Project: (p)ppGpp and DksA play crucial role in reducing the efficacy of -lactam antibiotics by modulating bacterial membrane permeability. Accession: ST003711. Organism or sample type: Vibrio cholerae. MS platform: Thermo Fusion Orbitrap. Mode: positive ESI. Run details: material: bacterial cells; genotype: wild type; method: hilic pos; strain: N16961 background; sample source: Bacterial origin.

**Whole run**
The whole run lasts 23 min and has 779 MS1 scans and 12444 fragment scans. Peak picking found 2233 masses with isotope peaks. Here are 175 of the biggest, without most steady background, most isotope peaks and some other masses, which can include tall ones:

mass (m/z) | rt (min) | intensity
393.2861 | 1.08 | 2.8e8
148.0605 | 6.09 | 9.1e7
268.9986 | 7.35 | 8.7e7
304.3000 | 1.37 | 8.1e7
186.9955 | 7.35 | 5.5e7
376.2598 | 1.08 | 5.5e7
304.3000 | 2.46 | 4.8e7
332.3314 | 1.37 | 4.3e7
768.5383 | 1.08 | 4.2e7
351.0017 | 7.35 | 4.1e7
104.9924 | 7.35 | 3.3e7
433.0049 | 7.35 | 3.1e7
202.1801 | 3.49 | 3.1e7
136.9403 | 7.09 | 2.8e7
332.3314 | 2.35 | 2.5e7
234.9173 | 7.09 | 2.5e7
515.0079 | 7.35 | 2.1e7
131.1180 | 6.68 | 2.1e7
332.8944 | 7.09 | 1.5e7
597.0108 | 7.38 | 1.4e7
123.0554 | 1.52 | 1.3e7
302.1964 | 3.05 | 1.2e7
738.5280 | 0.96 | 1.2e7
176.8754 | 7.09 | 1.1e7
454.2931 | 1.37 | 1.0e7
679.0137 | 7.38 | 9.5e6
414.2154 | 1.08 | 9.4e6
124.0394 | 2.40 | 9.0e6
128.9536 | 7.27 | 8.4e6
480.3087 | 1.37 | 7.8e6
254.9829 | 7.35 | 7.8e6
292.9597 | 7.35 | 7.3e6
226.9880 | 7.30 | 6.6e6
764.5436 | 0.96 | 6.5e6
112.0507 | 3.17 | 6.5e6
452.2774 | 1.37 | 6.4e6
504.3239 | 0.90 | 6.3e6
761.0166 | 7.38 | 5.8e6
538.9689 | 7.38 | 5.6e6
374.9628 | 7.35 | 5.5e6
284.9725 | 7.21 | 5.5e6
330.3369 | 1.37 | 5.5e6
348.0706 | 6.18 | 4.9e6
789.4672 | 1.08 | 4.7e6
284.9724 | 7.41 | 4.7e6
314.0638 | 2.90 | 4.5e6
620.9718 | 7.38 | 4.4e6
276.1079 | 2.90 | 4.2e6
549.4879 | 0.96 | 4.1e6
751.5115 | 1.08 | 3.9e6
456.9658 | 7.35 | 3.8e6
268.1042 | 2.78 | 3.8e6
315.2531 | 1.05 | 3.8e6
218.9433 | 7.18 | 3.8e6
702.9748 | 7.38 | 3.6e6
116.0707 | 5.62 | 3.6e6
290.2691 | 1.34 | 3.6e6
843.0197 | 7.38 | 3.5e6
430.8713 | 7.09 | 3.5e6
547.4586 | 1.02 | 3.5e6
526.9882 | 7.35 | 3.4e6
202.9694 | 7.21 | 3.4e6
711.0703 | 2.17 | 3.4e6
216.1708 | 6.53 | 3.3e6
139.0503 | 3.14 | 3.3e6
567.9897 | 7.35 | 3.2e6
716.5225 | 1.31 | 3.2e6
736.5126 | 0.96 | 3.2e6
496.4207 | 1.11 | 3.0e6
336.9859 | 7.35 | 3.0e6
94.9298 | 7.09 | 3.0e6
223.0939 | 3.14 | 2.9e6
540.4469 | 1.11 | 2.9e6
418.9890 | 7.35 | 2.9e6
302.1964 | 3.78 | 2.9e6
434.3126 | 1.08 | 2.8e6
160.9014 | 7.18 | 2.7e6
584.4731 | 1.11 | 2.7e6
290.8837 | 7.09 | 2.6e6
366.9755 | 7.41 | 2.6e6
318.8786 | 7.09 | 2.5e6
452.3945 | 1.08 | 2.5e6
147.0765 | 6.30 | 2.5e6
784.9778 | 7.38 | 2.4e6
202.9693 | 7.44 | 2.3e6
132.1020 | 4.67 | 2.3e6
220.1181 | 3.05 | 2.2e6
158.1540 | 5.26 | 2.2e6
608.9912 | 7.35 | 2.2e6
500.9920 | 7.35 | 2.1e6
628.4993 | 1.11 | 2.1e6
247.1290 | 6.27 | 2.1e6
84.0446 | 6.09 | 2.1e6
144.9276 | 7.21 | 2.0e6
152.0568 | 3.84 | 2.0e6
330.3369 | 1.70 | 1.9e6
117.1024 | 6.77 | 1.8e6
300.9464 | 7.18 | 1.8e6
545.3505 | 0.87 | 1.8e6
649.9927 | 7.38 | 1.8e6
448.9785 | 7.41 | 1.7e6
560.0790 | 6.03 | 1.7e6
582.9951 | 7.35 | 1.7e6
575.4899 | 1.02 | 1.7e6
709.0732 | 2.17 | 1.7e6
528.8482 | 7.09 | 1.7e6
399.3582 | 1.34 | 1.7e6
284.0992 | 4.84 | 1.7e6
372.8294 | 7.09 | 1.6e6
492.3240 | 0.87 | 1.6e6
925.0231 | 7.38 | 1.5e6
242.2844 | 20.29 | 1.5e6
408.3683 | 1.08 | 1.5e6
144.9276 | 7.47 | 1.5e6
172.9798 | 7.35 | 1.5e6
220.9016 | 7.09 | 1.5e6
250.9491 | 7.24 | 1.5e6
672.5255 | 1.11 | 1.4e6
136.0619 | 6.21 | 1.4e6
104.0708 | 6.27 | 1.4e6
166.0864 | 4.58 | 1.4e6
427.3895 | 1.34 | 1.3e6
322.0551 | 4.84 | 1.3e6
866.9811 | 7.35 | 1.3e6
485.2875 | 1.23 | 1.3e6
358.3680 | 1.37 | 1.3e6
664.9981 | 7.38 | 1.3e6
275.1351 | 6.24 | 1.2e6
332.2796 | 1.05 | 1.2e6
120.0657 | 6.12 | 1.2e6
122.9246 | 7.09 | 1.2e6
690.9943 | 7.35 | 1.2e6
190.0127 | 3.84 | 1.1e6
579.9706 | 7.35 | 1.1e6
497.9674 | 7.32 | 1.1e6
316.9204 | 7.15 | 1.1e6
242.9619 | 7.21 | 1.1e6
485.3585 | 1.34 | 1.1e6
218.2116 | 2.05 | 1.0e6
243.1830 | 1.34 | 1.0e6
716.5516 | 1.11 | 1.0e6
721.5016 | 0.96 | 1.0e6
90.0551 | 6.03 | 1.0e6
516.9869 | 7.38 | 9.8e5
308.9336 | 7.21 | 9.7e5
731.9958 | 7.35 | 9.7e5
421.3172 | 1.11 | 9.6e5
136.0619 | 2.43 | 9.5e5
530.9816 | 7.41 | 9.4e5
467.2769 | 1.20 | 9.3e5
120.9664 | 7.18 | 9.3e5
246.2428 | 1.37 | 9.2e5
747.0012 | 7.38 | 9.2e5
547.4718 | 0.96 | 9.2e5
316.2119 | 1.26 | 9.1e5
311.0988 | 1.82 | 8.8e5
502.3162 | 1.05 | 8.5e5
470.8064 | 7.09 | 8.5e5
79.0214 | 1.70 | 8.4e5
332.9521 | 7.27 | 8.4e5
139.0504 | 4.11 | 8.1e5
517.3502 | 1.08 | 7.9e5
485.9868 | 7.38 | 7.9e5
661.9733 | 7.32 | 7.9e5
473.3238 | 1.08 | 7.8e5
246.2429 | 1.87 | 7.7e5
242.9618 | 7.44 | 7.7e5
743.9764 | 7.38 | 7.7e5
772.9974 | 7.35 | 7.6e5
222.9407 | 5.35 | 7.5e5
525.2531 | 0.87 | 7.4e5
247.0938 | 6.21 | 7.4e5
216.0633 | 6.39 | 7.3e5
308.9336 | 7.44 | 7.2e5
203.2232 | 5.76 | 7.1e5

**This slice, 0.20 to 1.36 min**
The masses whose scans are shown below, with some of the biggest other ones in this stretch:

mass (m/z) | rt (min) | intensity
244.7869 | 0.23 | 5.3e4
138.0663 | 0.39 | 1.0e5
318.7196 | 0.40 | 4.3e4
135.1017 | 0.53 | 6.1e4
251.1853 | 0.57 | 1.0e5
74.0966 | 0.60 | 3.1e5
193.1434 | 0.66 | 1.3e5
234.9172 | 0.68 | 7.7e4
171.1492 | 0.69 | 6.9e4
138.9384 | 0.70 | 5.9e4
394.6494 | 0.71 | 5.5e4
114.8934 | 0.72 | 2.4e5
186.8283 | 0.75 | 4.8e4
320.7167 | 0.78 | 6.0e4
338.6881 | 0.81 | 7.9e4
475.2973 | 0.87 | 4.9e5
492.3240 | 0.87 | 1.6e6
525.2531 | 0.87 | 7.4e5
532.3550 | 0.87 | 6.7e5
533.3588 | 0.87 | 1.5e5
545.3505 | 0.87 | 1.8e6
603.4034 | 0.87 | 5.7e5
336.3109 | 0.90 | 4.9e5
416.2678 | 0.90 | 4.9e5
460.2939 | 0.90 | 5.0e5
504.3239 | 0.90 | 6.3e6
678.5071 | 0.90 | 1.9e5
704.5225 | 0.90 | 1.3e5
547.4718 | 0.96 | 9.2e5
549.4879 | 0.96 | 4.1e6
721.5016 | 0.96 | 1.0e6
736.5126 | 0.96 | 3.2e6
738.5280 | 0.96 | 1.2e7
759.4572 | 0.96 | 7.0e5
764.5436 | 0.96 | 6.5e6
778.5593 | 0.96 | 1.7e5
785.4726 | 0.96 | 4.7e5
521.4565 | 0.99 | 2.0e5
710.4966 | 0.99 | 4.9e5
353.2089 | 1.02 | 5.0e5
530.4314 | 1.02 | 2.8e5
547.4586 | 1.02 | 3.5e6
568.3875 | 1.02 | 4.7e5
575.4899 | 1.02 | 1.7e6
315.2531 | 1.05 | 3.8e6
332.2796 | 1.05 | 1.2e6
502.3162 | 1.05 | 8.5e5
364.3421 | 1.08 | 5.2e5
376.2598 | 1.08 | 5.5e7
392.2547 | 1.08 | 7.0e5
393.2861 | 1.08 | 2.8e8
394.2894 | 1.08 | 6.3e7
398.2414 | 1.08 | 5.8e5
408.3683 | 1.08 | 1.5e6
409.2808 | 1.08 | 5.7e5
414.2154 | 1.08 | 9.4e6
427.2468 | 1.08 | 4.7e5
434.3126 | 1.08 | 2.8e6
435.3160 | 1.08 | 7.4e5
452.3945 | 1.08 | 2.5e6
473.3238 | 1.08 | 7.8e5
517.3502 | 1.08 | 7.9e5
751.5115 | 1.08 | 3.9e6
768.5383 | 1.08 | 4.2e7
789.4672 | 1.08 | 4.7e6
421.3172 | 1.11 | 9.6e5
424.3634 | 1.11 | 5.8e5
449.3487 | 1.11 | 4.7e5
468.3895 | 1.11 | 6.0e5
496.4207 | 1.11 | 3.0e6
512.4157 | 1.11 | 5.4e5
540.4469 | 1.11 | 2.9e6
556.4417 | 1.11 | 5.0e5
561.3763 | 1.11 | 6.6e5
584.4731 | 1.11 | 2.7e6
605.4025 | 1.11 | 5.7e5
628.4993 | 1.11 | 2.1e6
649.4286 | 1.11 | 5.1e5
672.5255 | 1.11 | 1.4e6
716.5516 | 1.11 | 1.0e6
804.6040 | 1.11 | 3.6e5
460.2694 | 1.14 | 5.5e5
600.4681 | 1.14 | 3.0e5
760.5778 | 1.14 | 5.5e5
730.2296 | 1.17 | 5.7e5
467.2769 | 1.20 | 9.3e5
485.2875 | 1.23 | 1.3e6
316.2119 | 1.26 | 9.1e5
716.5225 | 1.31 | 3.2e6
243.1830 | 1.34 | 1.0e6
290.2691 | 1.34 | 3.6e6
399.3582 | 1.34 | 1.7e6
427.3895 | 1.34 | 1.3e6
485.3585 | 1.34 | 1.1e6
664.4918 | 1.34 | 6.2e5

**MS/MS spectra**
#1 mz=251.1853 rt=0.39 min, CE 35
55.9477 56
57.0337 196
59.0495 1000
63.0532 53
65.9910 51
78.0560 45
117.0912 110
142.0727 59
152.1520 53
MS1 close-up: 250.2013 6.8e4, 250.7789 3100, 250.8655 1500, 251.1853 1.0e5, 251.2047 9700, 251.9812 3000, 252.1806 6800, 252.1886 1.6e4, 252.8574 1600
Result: Tentatively Tetrapropylene glycol, CC(O)COC(C)COC(C)COC(C)CO or a related isomer (C12H26O5, [M+H]+). Likely class: Organooxygen compounds.
Possible structures for C12H26O5 [M+H]+ (probability):
  Tetrapropylene glycol, CC(O)COC(C)COC(C)COC(C)CO 32%
  CC(O)COCC(C)OC(C)COCC(C)O 7%
  1-[2-[2-(2-hydroxypropoxy)propoxy]propoxy]propan-2-ol, CC(O)COCC(C)OCC(C)OCC(C)O 6%
  3-[3-[3-(3-hydroxypropoxy)propoxy]propoxy]propan-1-ol, OCCCOCCCOCCCOCCCO 4%
  something else 51%
Assigned peaks:
  117.0912: C6H13O2+
  59.0495: C3H7O+
  57.0337: C3H5O+

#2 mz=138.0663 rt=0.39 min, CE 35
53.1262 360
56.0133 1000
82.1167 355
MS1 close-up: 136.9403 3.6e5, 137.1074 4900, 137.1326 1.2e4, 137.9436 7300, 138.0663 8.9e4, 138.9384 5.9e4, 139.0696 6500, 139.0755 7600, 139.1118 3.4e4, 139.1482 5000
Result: The ion is C6H8N3O+. A better scan would help confirm this.
Assigned peaks:
  56.0133: C2H2NO+ (C4H6N2 lost)

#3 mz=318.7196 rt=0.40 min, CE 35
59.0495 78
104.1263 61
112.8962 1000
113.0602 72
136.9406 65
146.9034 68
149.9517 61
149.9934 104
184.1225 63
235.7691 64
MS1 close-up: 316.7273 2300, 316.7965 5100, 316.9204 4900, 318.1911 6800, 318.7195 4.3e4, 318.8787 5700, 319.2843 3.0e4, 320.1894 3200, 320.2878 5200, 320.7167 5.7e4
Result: Reads as inorganic or metal-containing ion. The spectrum may be mixed.

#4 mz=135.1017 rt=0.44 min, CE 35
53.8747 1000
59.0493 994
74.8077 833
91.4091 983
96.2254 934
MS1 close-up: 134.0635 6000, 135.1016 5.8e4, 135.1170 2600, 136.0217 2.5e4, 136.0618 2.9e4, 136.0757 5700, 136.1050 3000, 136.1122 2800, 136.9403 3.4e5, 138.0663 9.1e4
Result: The ion is C6H15O3+. A better scan would help confirm this. Some main peaks are unassigned, so the spectrum may be mixed.

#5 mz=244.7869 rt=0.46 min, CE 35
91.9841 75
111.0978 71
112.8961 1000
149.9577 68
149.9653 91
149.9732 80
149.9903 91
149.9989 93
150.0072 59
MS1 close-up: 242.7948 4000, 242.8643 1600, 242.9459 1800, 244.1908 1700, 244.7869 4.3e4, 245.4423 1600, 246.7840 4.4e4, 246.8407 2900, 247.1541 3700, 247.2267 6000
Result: Reads as inorganic or metal-containing ion. A better scan would help confirm this.

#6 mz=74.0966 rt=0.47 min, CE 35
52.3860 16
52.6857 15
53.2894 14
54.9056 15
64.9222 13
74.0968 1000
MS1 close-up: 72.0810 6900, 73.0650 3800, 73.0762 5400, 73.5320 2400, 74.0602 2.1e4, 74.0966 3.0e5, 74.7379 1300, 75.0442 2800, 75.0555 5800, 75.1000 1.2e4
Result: Best ion formula, uncertain: C4H12N+. May be an in-source fragment.

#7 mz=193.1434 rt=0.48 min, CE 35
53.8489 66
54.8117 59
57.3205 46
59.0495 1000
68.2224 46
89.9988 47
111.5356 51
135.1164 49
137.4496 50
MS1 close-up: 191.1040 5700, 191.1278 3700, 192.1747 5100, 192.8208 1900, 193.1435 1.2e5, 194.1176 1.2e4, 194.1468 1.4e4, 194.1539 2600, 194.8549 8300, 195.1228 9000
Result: The ion is C9H21O4+.
Assigned peaks:
  59.0495: C3H7O+

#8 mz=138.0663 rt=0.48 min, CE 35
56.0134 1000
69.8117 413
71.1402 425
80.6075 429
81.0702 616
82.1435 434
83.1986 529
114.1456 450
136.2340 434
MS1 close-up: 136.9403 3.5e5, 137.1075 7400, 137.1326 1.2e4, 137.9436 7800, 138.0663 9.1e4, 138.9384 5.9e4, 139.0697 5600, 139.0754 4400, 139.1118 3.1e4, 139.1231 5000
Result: The ion is C6H8N3O+. Some main peaks are unassigned, so the spectrum may be mixed.

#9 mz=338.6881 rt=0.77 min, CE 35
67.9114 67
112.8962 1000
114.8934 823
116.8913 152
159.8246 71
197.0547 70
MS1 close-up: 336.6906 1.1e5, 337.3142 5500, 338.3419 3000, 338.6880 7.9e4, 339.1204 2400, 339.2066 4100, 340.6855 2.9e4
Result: Reads as inorganic or metal-containing ion. A better scan would help confirm this.

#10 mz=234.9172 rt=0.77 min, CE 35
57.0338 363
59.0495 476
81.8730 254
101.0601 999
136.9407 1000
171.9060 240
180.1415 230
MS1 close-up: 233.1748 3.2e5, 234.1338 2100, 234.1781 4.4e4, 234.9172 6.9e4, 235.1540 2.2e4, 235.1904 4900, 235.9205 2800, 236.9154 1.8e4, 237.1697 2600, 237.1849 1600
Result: Precursor loses H3PO4 to 136.9407. The spectrum may be mixed.

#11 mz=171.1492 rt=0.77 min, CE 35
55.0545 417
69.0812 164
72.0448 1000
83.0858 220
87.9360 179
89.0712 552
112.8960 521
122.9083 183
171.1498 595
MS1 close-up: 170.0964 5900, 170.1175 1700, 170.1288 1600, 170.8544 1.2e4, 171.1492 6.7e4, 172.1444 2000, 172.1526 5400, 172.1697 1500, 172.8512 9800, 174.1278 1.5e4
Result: [M+H]+ of C9H18N2O; best candidate, uncertain: 3-Cyclohexyl-1,1-dimethylurea, CN(C)C(=O)NC1CCCCC1.
Possible structures for C9H18N2O [M+H]+ (probability):
  3-Cyclohexyl-1,1-dimethylurea, CN(C)C(=O)NC1CCCCC1 59%
  N,N,4,4,6-pentamethyl-5,6-dihydro-1,3-oxazin-2-amine, CC1CC(C)(C)N=C(N(C)C)O1 5%
  something else 36%
Assigned peaks:
  171.1498: precursor
  89.0712: C3H9N2O+ (C6H10 lost)
  83.0858: C6H11+ (C3H8N2O lost)
  72.0448: C3H6NO+ (C6H13N lost)
  55.0545: C4H7+

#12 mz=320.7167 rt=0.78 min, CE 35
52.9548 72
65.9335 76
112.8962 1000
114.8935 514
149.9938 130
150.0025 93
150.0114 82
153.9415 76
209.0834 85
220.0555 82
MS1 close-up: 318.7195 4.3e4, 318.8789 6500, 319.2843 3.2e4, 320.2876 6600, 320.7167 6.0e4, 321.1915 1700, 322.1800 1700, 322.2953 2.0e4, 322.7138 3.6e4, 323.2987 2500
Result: Reads as inorganic or metal-containing ion.

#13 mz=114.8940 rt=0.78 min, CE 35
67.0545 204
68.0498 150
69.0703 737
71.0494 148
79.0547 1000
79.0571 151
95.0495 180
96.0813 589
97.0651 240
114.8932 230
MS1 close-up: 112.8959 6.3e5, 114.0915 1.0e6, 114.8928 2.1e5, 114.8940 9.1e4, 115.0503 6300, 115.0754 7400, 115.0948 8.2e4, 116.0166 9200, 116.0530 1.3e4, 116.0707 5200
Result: Unassigned.

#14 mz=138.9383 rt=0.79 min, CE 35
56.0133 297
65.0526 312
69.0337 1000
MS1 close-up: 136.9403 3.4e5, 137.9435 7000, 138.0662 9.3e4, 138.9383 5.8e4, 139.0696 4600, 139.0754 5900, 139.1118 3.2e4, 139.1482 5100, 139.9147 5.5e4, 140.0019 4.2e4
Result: Best ion formula, uncertain: C4HClNaS+. A better scan would help confirm this. Some main peaks are unassigned, so the spectrum may be mixed.

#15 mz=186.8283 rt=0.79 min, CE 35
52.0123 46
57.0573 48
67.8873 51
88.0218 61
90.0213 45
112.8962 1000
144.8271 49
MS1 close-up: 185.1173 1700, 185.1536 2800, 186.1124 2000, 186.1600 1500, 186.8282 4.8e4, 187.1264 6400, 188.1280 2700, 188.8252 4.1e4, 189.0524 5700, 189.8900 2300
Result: Reads as inorganic or metal-containing ion. A better scan would help confirm this.

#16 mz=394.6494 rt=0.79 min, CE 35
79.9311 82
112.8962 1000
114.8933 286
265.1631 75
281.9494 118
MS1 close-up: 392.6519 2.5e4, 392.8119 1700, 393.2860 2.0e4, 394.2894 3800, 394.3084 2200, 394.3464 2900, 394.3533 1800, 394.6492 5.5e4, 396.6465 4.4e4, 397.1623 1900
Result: Reads as inorganic or metal-containing ion.

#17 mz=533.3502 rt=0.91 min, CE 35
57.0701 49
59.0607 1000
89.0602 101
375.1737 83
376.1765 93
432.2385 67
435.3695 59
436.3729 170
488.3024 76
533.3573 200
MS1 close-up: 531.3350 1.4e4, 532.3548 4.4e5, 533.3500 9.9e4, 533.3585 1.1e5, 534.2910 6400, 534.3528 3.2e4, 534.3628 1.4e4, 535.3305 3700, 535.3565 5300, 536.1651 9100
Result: The ion is C30H50N2O4P+. Another ion of the same compound would help confirm this.
Assigned peaks:
  533.3573: precursor
  375.1737: C21H28O4P+
  59.0607: C2H7N2+
  57.0701: C4H9+

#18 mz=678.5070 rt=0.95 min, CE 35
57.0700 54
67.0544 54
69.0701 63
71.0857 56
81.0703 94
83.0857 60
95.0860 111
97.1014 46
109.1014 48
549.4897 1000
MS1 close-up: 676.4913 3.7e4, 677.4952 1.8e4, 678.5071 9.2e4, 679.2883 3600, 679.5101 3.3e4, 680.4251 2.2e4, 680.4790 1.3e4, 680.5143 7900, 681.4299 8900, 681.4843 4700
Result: The ion is C36H73NO8P+.
Assigned peaks:
  549.4897: C35H65O4+
  109.1014: C8H13+
  97.1014: C7H13+
  95.0860: C7H11+
  83.0857: C6H11+
  81.0703: C6H9+
  71.0857: C5H11+
  69.0701: C5H9+
  67.0544: C5H7+
  57.0700: C4H9+

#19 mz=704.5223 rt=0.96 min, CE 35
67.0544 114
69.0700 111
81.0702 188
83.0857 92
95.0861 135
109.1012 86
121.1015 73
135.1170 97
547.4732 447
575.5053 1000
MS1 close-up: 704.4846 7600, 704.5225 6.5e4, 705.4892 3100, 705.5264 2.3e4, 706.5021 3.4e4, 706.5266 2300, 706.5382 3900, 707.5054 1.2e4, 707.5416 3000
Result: The ion is C38H75NO8P+. Likely class: Glycerophospholipids.
Assigned peaks:
  575.5053: C37H67O4+
  547.4732: C35H63O4+
  135.1170: C10H15+
  121.1015: C9H13+
  109.1012: C8H13+
  95.0861: C7H11+
  83.0857: C6H11+
  81.0702: C6H9+
  69.0700: C5H9+
  67.0544: C5H7+

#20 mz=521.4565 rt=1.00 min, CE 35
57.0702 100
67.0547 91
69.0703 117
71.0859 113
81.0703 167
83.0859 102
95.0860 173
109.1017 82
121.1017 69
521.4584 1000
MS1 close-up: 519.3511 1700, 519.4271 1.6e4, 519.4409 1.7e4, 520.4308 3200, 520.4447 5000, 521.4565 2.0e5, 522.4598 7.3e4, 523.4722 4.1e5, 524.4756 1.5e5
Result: The ion is C33H61O4+. Likely class: Glycerolipids.
Assigned peaks:
  521.4584: precursor
  121.1017: C9H13+
  109.1017: C8H13+
  95.0860: C7H11+
  83.0859: C6H11+
  81.0703: C6H9+
  71.0859: C5H11+
  69.0703: C5H9+
  67.0547: C5H7+
  57.0702: C4H9+

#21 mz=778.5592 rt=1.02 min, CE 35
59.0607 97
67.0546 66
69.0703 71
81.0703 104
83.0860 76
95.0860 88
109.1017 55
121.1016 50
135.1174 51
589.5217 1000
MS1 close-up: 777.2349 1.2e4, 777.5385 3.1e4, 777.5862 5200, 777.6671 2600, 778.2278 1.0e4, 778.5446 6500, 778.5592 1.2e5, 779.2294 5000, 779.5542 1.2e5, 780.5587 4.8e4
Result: Level 3: PG 35:2 | C41H77O10P | [M+NH4]+.
Assigned peaks:
  589.5217: C38H69O4+
  135.1174: C10H15+
  121.1016: C9H13+
  109.1017: C8H13+
  95.0860: C7H11+
  83.0860: C6H11+
  81.0703: C6H9+
  69.0703: C5H9+
  67.0546: C5H7+

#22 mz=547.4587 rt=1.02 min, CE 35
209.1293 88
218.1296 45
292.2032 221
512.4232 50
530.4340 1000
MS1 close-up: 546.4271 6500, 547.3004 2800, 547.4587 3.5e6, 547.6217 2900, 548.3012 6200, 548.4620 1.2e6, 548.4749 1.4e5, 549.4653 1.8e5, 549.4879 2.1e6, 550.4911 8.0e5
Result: Best ion formula, uncertain: C32H59N4O3+.
Assigned peaks:
  530.4340: C32H56N3O3+ (NH3 lost)
  512.4232: C32H54N3O2+ (H2O + NH3 lost)
  292.2032: C16H26N3O2+
  218.1296: C12H16N3O+
  209.1293: C11H17N2O2+

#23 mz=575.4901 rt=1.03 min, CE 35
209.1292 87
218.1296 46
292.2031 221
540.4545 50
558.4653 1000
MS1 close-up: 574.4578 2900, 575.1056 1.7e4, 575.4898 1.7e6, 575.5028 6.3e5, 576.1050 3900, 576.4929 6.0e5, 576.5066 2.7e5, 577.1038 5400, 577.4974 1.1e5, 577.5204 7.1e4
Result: Best ion formula, uncertain: C34H63N4O3+.
Assigned peaks:
  558.4653: C34H60N3O3+ (NH3 lost)
  540.4545: C34H58N3O2+ (H2O + NH3 lost)
  292.2031: C16H26N3O2+
  218.1296: C12H16N3O+
  209.1292: C11H17N2O2+

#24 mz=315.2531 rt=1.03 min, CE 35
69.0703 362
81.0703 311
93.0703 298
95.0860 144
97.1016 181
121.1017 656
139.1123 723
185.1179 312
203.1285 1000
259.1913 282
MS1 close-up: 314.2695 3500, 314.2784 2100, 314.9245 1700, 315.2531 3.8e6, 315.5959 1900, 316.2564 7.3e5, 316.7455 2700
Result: Neutral formula C18H34O4 ([M+H]+); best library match Dibutyl sebacate, SMILES CCCCOC(=O)CCCCCCCCC(=O)OCCCC. Class: Lipids and lipid-like molecules > Fatty Acyls.
Assigned peaks:
  259.1913: C14H27O4+ (*OC(=O)CCCCCCCCC(=O)OCCCC)
  203.1285: C10H19O4+
  185.1179: C10H17O3+
  139.1123: C9H15O+
  121.1017: C9H13+
  97.1016: C7H13+
  95.0860: C7H11+
  93.0703: C7H9+
  81.0703: C6H9+
  69.0703: C5H9+

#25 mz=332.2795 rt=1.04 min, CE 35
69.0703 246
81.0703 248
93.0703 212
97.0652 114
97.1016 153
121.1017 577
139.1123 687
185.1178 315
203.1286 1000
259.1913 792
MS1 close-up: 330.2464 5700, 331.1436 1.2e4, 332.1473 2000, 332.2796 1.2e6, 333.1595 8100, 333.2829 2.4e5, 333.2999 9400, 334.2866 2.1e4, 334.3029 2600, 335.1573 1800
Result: Elutes with scan 24, and together they fit one molecule, C18H34O4, as [M+H]+ there and [M+NH4]+ here. [M+NH4]+ of C18H34O4: Dibutyl sebacate, CCCCOC(=O)CCCCCCCCC(=O)OCCCC. Likely class: Fatty Acyls.
Possible structures for C18H34O4 [M+NH4]+ (probability):
  Dibutyl sebacate, CCCCOC(=O)CCCCCCCCC(=O)OCCCC 95%
  something else 5%
Assigned peaks:
  259.1913: C14H27O4+ (*OC(=O)CCCCCCCCC(=O)OCCCC)
  203.1286: C10H19O4+
  139.1123: C9H15O+
  121.1017: C9H13+
  97.1016: C7H13+
  97.0652: C6H9O+
  93.0703: C7H9+
  81.0703: C6H9+
  69.0703: C5H9+

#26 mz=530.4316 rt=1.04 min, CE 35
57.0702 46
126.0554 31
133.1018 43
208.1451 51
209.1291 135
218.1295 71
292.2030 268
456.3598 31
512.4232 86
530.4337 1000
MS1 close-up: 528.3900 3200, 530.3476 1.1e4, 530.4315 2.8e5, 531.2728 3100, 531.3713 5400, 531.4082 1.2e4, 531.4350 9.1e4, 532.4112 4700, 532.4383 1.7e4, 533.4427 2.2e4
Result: Appears at about the same time as scan 22, and the two masses fit one molecule, C32H55N3O3, as [M+NH4]+ there and [M+H]+ here. So this ion is probably C32H56N3O3+.
Assigned peaks:
  530.4337: precursor
  512.4232: C32H54N3O2+ (H2O lost)
  456.3598: C28H46N3O2+ (C4H10O lost)
  292.2030: C16H26N3O2+
  218.1295: C12H16N3O+
  209.1291: C11H17N2O2+
  208.1451: C11H18N3O+
  133.1018: C10H13+
  126.0554: C6H8NO2+
  57.0702: C4H9+

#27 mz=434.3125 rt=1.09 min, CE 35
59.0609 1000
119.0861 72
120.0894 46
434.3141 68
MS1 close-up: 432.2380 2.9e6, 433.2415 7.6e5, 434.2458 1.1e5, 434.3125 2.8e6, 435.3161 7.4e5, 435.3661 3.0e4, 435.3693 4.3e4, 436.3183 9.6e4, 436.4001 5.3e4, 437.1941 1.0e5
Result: The ion is C23H40N5O3+. Another ion of the same compound would help confirm this.
Assigned peaks:
  434.3141: precursor
  119.0861: C9H11+
  59.0609: C2H7N2+

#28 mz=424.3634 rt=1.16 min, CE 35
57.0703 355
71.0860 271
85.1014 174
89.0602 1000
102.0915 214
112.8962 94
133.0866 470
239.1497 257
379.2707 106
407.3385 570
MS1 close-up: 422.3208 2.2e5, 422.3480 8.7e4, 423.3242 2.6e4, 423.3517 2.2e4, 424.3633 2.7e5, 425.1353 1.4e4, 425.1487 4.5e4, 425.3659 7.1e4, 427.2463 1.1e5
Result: The ion is C22H50NO6+.
Assigned peaks:
  407.3385: C22H47O6+ (NH3 lost)
  239.1497: C10H23O6+
  85.1014: C6H13+
  71.0860: C5H11+
  57.0703: C4H9+

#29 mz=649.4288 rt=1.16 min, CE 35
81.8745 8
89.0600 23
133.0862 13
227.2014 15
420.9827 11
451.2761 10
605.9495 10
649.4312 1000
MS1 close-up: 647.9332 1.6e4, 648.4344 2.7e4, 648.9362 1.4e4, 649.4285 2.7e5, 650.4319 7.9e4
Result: C32H66KO10+; most likely C32H66O10 as [M+K]+. No structure assigned. Likely class: Organooxygen compounds. Another ion of the same compound would help confirm this.
Assigned peaks:
  649.4312: precursor
  227.2014: C14H27O2+
  133.0862: C6H13O3+
  89.0600: C4H9O2+

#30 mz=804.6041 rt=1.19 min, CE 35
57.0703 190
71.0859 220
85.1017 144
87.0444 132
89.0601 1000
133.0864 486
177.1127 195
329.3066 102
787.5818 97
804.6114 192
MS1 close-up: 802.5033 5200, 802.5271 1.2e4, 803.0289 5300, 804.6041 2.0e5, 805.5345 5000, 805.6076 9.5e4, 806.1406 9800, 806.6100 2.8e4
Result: C40H86NO14+; most likely C40H82O14 as [M+NH4]+. No structure assigned. Likely class: Organooxygen compounds.
Possible structures for C40H82O14 [M+NH4]+ (probability):
  CCCCCCCCCCCCCCOCCOCCOCCOCCOCCOCCOCCOCCOCCOCCOCCOCCOCCO 49%
  something else 51%
Assigned peaks:
  804.6114: precursor
  787.5818: C40H83O14+ (NH3 lost)
  329.3066: C20H41O3+
  177.1127: C8H17O4+
  133.0864: C6H13O3+
  89.0601: C4H9O2+
  87.0444: C4H7O2+
  85.1017: C6H13+
  71.0859: C5H11+
  57.0703: C4H9+

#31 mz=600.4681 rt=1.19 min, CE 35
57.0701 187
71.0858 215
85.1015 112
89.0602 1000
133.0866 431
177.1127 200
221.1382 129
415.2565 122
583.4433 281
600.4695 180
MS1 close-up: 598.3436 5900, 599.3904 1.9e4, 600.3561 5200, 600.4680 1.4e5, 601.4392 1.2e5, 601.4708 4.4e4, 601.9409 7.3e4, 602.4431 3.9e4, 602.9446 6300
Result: The ion is C30H66NO10+.
Assigned peaks:
  600.4695: precursor
  583.4433: C30H63O10+ (NH3 lost)
  415.2565: C18H39O10+
  177.1127: C8H17O4+
  133.0866: C6H13O3+
  89.0602: C4H9O2+
  85.1015: C6H13+
  71.0858: C5H11+
  57.0701: C4H9+

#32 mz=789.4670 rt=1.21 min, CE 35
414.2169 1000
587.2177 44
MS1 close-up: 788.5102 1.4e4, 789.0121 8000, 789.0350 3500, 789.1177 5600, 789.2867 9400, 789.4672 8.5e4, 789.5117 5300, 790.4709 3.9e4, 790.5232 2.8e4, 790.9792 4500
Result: Best ion formula, uncertain: C42H66KN6O6+. Another ion of the same compound would help confirm this.
Assigned peaks:
  414.2169: C21H33KN3O3+

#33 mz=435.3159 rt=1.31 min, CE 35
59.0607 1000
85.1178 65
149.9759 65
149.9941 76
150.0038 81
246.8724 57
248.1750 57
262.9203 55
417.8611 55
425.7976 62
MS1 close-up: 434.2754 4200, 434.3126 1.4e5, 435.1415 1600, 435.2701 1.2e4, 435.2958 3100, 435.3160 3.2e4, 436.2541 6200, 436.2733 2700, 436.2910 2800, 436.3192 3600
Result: Low-mass fragments fit 59.0607 C2H7N2+. Formula candidates: C24H43N4OS+ 0.33.

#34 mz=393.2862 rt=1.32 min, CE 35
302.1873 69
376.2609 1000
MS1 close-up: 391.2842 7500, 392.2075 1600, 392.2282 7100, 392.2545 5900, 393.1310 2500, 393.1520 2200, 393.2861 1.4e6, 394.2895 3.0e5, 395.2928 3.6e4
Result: [M+NH4]+ of C21H33N3O3; best candidate, uncertain: CC(C)(C)C(=O)Nc1cc(NC(=O)C(C)(C)C)cc(NC(=O)C(C)(C)C)c1. Likely class: Benzene and substituted derivatives.
Possible structures for C21H33N3O3 [M+NH4]+ (probability):
  CC(C)(C)C(=O)Nc1cc(NC(=O)C(C)(C)C)cc(NC(=O)C(C)(C)C)c1 66%
  N-[3,5-bis(2-methylbutanoylamino)phenyl]-2-methylbutanamide, CCC(C)C(=O)Nc1cc(NC(=O)C(C)CC)cc(NC(=O)C(C)CC)c1 5%
  something else 29%
Assigned peaks:
  376.2609: C21H34N3O3+ (NH3 lost)

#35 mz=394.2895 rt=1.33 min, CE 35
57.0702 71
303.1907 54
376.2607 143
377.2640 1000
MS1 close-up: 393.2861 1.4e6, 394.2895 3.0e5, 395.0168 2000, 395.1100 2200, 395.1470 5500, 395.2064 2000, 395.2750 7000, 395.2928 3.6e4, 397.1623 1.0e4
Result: Best ion formula, uncertain: C21H37N4O3+. The selected precursor is its M+1 isotope peak.

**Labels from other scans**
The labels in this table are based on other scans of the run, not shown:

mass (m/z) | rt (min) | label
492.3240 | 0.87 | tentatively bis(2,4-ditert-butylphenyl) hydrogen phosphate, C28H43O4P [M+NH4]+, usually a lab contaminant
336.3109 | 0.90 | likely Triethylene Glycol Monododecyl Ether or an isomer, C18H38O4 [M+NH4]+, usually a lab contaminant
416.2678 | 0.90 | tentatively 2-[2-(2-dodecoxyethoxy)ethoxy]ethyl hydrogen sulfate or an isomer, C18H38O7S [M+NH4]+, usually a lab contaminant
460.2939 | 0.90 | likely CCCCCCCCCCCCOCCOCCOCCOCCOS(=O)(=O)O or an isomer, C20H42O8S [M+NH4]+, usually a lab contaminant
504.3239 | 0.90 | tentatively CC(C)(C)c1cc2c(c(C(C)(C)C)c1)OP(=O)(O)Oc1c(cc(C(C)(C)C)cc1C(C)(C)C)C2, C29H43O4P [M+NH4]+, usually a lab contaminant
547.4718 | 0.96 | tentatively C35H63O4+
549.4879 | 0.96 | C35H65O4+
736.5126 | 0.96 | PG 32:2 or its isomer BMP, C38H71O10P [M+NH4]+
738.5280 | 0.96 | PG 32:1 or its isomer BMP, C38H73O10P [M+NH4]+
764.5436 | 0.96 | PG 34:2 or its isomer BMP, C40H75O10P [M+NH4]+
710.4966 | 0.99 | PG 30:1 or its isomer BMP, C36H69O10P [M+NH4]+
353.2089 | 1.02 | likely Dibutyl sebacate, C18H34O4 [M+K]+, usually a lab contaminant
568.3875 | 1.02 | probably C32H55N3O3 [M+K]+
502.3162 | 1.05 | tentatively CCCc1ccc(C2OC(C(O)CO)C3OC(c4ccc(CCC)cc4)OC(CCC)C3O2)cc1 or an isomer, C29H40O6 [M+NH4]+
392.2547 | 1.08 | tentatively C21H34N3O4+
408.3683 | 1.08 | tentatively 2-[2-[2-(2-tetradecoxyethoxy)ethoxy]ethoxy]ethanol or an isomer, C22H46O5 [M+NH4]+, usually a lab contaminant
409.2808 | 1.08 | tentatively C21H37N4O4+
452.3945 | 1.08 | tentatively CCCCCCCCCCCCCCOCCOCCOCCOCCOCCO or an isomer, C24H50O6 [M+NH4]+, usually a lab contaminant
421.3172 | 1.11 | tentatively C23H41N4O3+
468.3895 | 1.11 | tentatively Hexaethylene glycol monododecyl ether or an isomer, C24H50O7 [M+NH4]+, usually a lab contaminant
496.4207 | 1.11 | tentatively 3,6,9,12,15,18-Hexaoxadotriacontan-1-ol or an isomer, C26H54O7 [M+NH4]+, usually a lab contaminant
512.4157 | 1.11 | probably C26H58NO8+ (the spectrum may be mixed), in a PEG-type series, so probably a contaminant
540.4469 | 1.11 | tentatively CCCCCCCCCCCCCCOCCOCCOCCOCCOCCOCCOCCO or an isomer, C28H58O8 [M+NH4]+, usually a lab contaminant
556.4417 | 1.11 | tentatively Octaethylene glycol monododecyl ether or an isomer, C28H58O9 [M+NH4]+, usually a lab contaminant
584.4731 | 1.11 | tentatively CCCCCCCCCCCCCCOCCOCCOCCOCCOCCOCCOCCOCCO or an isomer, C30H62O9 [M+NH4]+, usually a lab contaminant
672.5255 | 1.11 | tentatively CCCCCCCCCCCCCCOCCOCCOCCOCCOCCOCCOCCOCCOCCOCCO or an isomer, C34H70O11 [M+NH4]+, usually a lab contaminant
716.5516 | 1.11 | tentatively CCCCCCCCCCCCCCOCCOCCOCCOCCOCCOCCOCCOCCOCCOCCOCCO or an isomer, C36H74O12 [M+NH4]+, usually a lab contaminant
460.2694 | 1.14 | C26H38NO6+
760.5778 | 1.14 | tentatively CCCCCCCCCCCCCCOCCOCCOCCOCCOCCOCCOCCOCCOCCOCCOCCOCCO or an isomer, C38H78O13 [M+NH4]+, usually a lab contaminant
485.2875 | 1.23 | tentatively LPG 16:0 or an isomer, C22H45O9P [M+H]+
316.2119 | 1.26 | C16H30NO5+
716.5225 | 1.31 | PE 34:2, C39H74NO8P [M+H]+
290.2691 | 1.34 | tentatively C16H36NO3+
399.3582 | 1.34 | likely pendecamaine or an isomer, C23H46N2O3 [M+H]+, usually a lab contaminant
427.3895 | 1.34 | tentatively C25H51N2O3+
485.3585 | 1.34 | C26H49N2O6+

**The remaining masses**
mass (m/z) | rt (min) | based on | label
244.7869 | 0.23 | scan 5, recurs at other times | probably an inorganic or metal-containing ion (perhaps background, or a peak's tail)
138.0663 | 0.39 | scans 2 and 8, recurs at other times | probably C6H8N3O+ (perhaps background, or a peak's tail)
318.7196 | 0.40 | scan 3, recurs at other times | probably an inorganic or metal-containing ion (perhaps background, or a peak's tail)
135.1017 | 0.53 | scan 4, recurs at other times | probably C6H15O3+ (the spectrum may be mixed) (perhaps background, or a peak's tail)
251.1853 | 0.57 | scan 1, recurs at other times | tentatively Tetrapropylene glycol or an isomer, C12H26O5 [M+H]+, usually a lab contaminant (perhaps background, or a peak's tail)
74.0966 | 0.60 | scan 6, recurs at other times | tentatively C4H12N+ (perhaps background, or a peak's tail)
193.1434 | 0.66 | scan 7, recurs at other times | C9H21O4+ (perhaps background, or a peak's tail)
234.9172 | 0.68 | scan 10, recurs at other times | unknown (perhaps background, or a peak's tail)
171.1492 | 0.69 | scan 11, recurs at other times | tentatively 3-Cyclohexyl-1,1-dimethylurea, C9H18N2O [M+H]+ (perhaps background, or a peak's tail)
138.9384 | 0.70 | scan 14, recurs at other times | tentatively C4HClNaS+ (the spectrum may be mixed) (perhaps background, or a peak's tail)
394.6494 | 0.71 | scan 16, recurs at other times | probably an inorganic or metal-containing ion (perhaps background, or a peak's tail)
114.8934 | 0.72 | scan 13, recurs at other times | unknown (perhaps background, or a peak's tail)
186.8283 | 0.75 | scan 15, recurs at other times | probably an inorganic or metal-containing ion (perhaps background, or a peak's tail)
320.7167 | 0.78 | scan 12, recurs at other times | probably an inorganic or metal-containing ion (perhaps background, or a peak's tail)
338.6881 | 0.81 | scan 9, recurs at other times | probably an inorganic or metal-containing ion (perhaps background, or a peak's tail)
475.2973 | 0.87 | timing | probably [M+H]+ of the molecule that gives 492.3240 (C28H43O4P), usually a lab contaminant
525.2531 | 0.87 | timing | probably [M+K]+ of the molecule that gives 504.3239 (C29H43O4P), usually a lab contaminant
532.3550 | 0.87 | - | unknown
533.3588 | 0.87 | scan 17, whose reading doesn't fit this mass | unknown
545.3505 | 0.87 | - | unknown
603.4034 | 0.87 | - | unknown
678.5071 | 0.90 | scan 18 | C36H73NO8P+
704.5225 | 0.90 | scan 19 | C38H75NO8P+
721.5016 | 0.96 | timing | probably [M+H]+ of the molecule that gives 738.5280 (PG 32:1 or its isomer BMP)
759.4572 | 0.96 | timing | probably [M+K]+ of the molecule that gives 738.5280 (PG 32:1 or its isomer BMP)
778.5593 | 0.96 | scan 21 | PG 35:2 or its isomer BMP, C41H77O10P [M+NH4]+
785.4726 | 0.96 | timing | probably [M+K]+ of the molecule that gives 764.5436 (PG 34:2 or its isomer BMP)
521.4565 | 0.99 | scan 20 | C33H61O4+
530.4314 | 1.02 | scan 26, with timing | probably [M+H]+ of the molecule that gives 568.3875 (C32H55N3O3)
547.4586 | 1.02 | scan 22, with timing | probably [M+NH4]+ of the molecule that gives 568.3875 (C32H55N3O3)
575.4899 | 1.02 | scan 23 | tentatively C34H63N4O3+
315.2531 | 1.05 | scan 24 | putatively Dibutyl sebacate, C18H34O4 [M+H]+, usually a lab contaminant
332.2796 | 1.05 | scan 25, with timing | probably [M+NH4]+ of the molecule that gives 315.2531 (putatively Dibutyl sebacate), usually a lab contaminant
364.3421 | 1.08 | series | probably a PEG-type polymer or detergent, one of a series with steps of C2H4O
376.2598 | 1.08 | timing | probably [M+H]+ of the molecule that gives 393.2861 (C21H33N3O3), usually a lab contaminant
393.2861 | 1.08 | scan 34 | tentatively CC(C)(C)C(=O)Nc1cc(NC(=O)C(C)(C)C)cc(NC(=O)C(C)(C)C)c1, C21H33N3O3 [M+NH4]+, usually a lab contaminant
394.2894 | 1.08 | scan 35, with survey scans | probably an isotope peak of 393.2861
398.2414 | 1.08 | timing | probably [M+Na]+ of the molecule that gives 393.2861 (C21H33N3O3), usually a lab contaminant
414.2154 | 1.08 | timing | probably [M+K]+ of the molecule that gives 393.2861 (C21H33N3O3), usually a lab contaminant
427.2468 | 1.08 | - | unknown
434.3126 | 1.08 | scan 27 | probably C23H40N5O3+
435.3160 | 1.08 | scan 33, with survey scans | probably an isotope peak of 434.3126
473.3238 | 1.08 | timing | probably [M+K]+ of the molecule that gives 452.3945 (tentatively CCCCCCCCCCCCCCOCCOCCOCCOCCOCCO or an isomer), usually a lab contaminant
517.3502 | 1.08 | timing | probably [M+K]+ of the molecule that gives 496.4207 (tentatively 3,6,9,12,15,18-Hexaoxadotriacontan-1-ol or an isomer), usually a lab contaminant
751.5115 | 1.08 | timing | probably [2M+H]+ of the molecule that gives 393.2861 (C21H33N3O3), usually a lab contaminant
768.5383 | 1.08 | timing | probably [2M+NH4]+ of the molecule that gives 393.2861 (C21H33N3O3), usually a lab contaminant
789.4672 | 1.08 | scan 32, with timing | probably [2M+K]+ of the molecule that gives 393.2861 (C21H33N3O3), usually a lab contaminant
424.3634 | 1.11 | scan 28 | C22H50NO6+, in a PEG-type series, so probably a contaminant
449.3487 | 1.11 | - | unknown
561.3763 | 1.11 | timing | probably [M+K]+ of the molecule that gives 540.4469 (tentatively CCCCCCCCCCCCCCOCCOCCOCCOCCOCCOCCOCCO or an isomer), usually a lab contaminant
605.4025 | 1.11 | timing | probably [M+K]+ of the molecule that gives 584.4731 (tentatively CCCCCCCCCCCCCCOCCOCCOCCOCCOCCOCCOCCOCCO or an isomer), usually a lab contaminant
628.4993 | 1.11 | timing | probably [M+NH4]+ of the molecule that gives 649.4286 (C32H66O10), in a PEG-type series, so probably a contaminant
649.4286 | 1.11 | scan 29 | probably C32H66O10 [M+K]+, in a PEG-type series, so probably a contaminant
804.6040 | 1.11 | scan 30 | probably C40H82O14 [M+NH4]+, in a PEG-type series, so probably a contaminant
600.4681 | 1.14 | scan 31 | C30H66NO10+, in a PEG-type series, so probably a contaminant
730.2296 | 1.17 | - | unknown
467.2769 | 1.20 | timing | probably [M+H-H2O]+ of the molecule that gives 485.2875 (tentatively LPG 16:0 or an isomer)
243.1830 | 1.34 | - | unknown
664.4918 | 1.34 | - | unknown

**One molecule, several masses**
- At 0.87 min, 2 masses probably come from one molecule, tentatively bis(2,4-ditert-butylphenyl) hydrogen phosphate (C28H43O4P), usually a lab contaminant: 492.3240 [M+NH4]+ and 475.2973 [M+H]+.
- At 0.90 min, 2 masses probably come from one molecule, tentatively CC(C)(C)c1cc2c(c(C(C)(C)C)c1)OP(=O)(O)Oc1c(cc(C(C)(C)C)cc1C(C)(C)C)C2 (C29H43O4P), usually a lab contaminant: 504.3239 [M+NH4]+ and 525.2531 [M+K]+.
- At 0.96 min, 3 masses probably come from one molecule, PG 32:1 or its isomer BMP (C38H73O10P): 738.5280 [M+NH4]+, 721.5016 [M+H]+ and 759.4572 [M+K]+.
- At 0.96 min, 2 masses probably come from one molecule, PG 34:2 or its isomer BMP (C40H75O10P): 764.5436 [M+NH4]+ and 785.4726 [M+K]+.
- At 1.02 min, 3 masses probably come from one molecule, C32H55N3O3: 568.3875 [M+K]+, 530.4314 [M+H]+ and 547.4586 [M+NH4]+.
- At 1.05 min, 2 masses probably come from one molecule, putatively Dibutyl sebacate (C18H34O4), usually a lab contaminant: 315.2531 [M+H]+ and 332.2796 [M+NH4]+.
- At 1.08 min, 7 masses probably come from one molecule, tentatively CC(C)(C)C(=O)Nc1cc(NC(=O)C(C)(C)C)cc(NC(=O)C(C)(C)C)c1 (C21H33N3O3), usually a lab contaminant: 393.2861 [M+NH4]+, 376.2598 [M+H]+, 398.2414 [M+Na]+, 414.2154 [M+K]+, 751.5115 [2M+H]+, 768.5383 [2M+NH4]+ and 789.4672 [2M+K]+.
- At 1.08 min, 2 masses probably come from one molecule, tentatively CCCCCCCCCCCCCCOCCOCCOCCOCCOCCO or an isomer (C24H50O6), usually a lab contaminant: 452.3945 [M+NH4]+ and 473.3238 [M+K]+.
- At 1.11 min, 2 masses probably come from one molecule, tentatively 3,6,9,12,15,18-Hexaoxadotriacontan-1-ol or an isomer (C26H54O7), usually a lab contaminant: 496.4207 [M+NH4]+ and 517.3502 [M+K]+.
- At 1.11 min, 2 masses probably come from one molecule, tentatively CCCCCCCCCCCCCCOCCOCCOCCOCCOCCOCCOCCO or an isomer (C28H58O8), usually a lab contaminant: 540.4469 [M+NH4]+ and 561.3763 [M+K]+.
- At 1.11 min, 2 masses probably come from one molecule, tentatively CCCCCCCCCCCCCCOCCOCCOCCOCCOCCOCCOCCOCCO or an isomer (C30H62O9), usually a lab contaminant: 584.4731 [M+NH4]+ and 605.4025 [M+K]+.
- At 1.11 min, 2 masses probably come from one molecule, C32H66O10, in a PEG-type series, so probably a contaminant: 649.4286 [M+K]+ and 628.4993 [M+NH4]+.
- At 1.23 min, 2 masses probably come from one molecule, tentatively LPG 16:0 or an isomer (C22H45O9P): 485.2875 [M+H]+ and 467.2769 [M+H-H2O]+.